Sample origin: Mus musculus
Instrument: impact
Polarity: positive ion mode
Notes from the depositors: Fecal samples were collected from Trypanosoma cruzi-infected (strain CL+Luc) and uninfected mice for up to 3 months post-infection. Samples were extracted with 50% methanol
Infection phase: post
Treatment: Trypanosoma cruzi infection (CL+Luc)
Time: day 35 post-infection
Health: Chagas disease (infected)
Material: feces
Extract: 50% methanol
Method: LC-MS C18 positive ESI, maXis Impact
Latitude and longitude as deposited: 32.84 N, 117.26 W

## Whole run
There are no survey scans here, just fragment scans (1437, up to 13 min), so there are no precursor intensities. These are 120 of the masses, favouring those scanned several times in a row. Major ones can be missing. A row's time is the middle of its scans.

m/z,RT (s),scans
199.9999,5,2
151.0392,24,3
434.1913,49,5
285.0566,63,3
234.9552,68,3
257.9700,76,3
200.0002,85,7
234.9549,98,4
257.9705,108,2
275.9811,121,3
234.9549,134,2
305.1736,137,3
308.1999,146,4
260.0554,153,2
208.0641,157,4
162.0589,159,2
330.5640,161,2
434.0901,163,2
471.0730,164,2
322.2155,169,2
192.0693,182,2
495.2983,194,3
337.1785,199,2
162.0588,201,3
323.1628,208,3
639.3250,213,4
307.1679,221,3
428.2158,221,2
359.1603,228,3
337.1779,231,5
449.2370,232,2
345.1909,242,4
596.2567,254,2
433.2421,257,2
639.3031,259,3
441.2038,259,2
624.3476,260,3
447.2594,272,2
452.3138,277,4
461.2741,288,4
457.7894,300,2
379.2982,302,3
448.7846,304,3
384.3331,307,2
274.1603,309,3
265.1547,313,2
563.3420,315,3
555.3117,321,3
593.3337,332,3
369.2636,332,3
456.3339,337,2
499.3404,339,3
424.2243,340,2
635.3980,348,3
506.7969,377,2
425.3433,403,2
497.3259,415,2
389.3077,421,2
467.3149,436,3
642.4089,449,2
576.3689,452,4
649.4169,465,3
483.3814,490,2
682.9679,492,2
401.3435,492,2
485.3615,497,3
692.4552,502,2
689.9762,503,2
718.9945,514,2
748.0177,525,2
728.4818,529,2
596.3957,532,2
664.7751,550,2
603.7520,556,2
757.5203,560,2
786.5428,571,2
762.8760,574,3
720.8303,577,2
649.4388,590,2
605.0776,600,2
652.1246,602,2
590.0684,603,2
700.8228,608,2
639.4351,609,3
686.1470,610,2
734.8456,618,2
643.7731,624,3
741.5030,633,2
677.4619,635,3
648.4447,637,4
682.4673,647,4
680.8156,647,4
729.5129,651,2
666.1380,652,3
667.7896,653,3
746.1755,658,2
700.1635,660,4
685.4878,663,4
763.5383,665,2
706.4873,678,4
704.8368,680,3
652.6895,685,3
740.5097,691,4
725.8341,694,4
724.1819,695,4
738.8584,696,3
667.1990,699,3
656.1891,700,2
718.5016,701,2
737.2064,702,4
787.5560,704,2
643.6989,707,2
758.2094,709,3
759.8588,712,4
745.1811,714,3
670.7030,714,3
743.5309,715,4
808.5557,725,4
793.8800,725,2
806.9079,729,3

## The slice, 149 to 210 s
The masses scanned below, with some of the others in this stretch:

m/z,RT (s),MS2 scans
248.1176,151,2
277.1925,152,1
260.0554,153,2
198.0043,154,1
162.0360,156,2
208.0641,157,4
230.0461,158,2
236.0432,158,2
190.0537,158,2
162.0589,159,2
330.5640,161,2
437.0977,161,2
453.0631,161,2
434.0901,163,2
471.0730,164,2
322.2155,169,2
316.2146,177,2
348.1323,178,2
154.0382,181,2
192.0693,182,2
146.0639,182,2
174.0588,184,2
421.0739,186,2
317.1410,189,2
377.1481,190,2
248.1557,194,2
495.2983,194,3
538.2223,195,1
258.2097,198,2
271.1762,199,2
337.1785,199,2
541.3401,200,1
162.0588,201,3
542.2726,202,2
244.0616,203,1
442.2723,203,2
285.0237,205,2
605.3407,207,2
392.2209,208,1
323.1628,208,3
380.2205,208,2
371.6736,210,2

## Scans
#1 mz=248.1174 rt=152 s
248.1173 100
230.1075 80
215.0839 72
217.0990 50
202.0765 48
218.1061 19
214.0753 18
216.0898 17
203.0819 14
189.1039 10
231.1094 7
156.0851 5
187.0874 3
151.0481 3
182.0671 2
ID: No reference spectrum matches. Candidate ion formulas, none certain: C10H19ClN3O2+ 0.14. Losses from the precursor: H2O to 230.1075, CH2O to 218.1061, C2H6O to 202.0765.

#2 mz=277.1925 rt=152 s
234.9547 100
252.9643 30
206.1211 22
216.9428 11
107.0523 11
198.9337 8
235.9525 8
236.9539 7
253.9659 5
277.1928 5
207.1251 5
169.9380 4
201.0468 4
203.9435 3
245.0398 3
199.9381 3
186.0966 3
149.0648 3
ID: Ion formula C16H25N2O2+; adduct and structure open. A better scan would help confirm this. Much of the strong signal is not assigned to this ion.

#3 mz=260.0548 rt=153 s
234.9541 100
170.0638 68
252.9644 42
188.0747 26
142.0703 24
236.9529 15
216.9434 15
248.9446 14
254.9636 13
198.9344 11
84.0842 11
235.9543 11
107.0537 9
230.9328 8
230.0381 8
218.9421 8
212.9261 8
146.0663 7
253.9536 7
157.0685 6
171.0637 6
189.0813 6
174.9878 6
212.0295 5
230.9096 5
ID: Probably not a sample metabolite as such: iron adduct ion, FeC7H19NO4Na+. Confidence 0.61.

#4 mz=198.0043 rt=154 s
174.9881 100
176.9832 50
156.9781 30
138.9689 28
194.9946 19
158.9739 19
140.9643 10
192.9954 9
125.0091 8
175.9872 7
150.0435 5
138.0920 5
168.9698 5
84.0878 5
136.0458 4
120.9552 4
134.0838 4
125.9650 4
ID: Likely inorganic or metal-containing ion. Confidence 0.80.

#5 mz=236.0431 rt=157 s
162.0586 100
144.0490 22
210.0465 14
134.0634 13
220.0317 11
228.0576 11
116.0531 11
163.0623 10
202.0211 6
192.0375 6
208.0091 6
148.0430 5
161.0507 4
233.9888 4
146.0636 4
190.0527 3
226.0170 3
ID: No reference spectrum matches. Candidate ion formulas, none certain: C8H14NO3S2+ 0.14.

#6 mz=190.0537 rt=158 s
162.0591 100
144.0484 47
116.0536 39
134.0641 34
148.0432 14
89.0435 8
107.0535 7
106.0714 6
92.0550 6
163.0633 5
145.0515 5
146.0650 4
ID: Likely metal adduct ion. Confidence 0.68.

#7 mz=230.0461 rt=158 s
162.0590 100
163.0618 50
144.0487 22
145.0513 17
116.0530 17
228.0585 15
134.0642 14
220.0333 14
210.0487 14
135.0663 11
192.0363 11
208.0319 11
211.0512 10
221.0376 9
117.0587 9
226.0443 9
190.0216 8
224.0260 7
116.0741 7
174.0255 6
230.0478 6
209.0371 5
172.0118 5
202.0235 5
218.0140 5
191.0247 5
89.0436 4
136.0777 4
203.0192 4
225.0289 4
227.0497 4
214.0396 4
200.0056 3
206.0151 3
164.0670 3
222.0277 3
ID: Ion C7H13NNaO4S+, likely [M+Na]+ of C7H13NO4S; structure open. Confidence 0.78. Class: Carboxylic acids and derivatives. This ion alone may not settle the call.

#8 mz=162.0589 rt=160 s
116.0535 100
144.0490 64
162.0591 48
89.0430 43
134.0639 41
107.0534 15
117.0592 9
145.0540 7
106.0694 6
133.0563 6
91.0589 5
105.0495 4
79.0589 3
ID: Best ion formula, uncertain: C6H12NO2S+. A better scan would help confirm this. Confidence 0.90.

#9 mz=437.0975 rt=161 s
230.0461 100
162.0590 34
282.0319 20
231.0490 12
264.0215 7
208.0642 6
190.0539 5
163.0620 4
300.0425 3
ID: Best ion formula, uncertain: C20H18N2NaO8+. Confidence 0.87.

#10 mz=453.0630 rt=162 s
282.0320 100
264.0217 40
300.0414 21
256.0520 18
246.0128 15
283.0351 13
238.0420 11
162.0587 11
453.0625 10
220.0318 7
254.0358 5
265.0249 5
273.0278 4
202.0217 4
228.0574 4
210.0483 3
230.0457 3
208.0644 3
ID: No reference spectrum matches. Candidate ion formulas, none certain: C18H17N2O10S+ 0.27.

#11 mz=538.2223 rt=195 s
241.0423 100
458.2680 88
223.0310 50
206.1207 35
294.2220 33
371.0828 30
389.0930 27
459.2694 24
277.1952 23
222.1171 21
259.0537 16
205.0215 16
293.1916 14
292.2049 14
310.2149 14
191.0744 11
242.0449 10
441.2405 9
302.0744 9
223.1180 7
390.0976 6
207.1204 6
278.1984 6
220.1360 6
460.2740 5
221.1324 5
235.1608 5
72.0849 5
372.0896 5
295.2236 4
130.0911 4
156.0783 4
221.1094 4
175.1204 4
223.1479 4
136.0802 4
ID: Ion C25H36N3O8S+, likely [M+H]+ of C25H35N3O8S; structure open. A better scan would help confirm this. Confidence 0.76.

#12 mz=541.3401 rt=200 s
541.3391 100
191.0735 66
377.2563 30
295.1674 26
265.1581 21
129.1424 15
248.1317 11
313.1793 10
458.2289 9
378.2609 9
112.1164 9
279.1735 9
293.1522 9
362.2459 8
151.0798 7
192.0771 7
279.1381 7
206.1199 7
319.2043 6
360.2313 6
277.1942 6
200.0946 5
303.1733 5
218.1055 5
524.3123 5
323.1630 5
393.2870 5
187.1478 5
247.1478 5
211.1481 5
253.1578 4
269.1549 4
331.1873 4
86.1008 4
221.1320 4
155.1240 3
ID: Best ion formula, uncertain: C30H45N4O5+. A better scan would help confirm this. Confidence 0.73.

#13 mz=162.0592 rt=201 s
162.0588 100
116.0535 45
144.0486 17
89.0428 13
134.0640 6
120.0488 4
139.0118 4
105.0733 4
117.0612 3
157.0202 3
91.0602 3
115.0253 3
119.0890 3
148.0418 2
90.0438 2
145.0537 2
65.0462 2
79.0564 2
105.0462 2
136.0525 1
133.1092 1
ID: Ion C6H12NO2S+, likely [M+H]+ of C6H11NO2S; structure open. A better scan would help confirm this. Confidence 0.79.

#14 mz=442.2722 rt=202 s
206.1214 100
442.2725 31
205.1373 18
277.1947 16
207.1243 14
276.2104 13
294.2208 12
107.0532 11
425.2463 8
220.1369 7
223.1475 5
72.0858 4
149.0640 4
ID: Best ion formula, uncertain: C25H36N3O4+. A better scan would help confirm this. Much of the strong signal is not assigned to this ion.

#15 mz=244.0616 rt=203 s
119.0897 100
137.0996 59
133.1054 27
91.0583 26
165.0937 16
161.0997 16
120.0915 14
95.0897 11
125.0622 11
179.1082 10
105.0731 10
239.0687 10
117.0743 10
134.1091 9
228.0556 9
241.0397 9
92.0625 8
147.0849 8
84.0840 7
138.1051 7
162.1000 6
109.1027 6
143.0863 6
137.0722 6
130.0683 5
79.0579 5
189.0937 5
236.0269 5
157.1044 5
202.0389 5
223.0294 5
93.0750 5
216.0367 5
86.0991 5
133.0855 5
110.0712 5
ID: Best ion formula, uncertain: C8H15NNaO4S+. This ion alone may not settle the call. Much of the strong signal is not assigned to this ion.

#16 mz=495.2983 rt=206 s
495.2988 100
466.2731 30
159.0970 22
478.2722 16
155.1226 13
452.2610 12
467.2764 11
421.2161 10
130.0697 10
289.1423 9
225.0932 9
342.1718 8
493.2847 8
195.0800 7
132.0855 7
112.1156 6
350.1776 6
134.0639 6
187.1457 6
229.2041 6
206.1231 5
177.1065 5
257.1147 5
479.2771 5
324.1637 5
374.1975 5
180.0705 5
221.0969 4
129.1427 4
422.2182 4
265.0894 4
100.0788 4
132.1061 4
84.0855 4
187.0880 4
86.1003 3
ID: Best ion formula, uncertain: C28H39N4O4+. A better scan would help confirm this. Confidence 0.72.
Structure candidates for C28H38N4O4 [M+H]+, most likely first:
  0.11 O=C1CC2NCCCNCCCCN(CCCN1)C(=O)CCc1ccc(O)c(c1)Oc1ccc2cc1 (in silico)
  0.89 something else

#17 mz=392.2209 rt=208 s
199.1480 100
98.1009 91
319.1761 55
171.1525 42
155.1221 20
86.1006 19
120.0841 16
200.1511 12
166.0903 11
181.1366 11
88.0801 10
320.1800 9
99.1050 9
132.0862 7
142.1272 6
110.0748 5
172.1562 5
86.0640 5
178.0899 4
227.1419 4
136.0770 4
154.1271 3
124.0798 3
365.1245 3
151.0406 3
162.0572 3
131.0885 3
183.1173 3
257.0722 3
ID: Best ion formula, uncertain: C20H30N3O5+. A better scan would help confirm this. Much of the strong signal is not assigned to this ion.

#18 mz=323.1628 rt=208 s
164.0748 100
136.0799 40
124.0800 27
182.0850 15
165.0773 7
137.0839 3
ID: Ion formula C16H23N2O5+; adduct and structure open. A better scan would help confirm this. Much of the strong signal is not assigned to this ion.

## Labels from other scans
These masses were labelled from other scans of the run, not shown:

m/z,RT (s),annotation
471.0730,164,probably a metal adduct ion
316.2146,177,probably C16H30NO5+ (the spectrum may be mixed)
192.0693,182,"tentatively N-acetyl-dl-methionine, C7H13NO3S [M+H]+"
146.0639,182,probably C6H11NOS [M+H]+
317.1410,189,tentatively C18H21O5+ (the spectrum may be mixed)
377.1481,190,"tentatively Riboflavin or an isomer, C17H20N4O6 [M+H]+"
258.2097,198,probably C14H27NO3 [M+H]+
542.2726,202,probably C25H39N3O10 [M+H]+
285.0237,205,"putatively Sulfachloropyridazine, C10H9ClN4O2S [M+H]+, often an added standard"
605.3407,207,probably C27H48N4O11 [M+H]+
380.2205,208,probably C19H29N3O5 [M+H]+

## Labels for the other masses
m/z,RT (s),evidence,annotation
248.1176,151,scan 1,unassigned
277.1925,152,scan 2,probably C16H25N2O2+ (the spectrum may be mixed)
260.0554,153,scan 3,probably an iron adduct ion
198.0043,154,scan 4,probably an inorganic or metal-containing ion
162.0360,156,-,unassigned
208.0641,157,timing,probably [M+H]+ of the molecule that gives 230.0461 (C7H13NO4S)
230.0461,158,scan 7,probably C7H13NO4S [M+Na]+
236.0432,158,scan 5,unassigned
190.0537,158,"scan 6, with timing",probably [M+H-H2O]+ of the molecule that gives 230.0461 (C7H13NO4S)
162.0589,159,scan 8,tentatively C6H12NO2S+
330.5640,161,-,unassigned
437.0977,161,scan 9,tentatively C20H18N2NaO8+
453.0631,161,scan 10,unassigned
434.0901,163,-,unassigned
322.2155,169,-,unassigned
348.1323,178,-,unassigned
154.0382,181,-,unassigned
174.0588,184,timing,probably [M+H-H2O]+ of the molecule that gives 192.0693 (tentatively N-acetyl-dl-methionine)
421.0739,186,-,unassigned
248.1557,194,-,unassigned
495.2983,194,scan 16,tentatively C28H39N4O4+
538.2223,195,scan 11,probably C25H35N3O8S [M+H]+
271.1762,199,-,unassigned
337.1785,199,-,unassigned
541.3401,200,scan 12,tentatively C30H45N4O5+
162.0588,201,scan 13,probably C6H11NO2S [M+H]+
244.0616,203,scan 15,tentatively C8H15NNaO4S+ (the spectrum may be mixed)
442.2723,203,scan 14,tentatively C25H36N3O4+ (the spectrum may be mixed)
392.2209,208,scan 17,tentatively C20H30N3O5+ (the spectrum may be mixed)
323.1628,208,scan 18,probably C16H23N2O5+ (the spectrum may be mixed)
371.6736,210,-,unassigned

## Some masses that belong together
- At 158 s, 3 masses probably come from one molecule, C7H13NO4S: 230.0461 [M+Na]+, 208.0641 [M+H]+ and 190.0537 [M+H-H2O]+.
- At 182 s, 2 masses probably come from one molecule, tentatively N-acetyl-dl-methionine (C7H13NO3S): 192.0693 [M+H]+ and 174.0588 [M+H-H2O]+.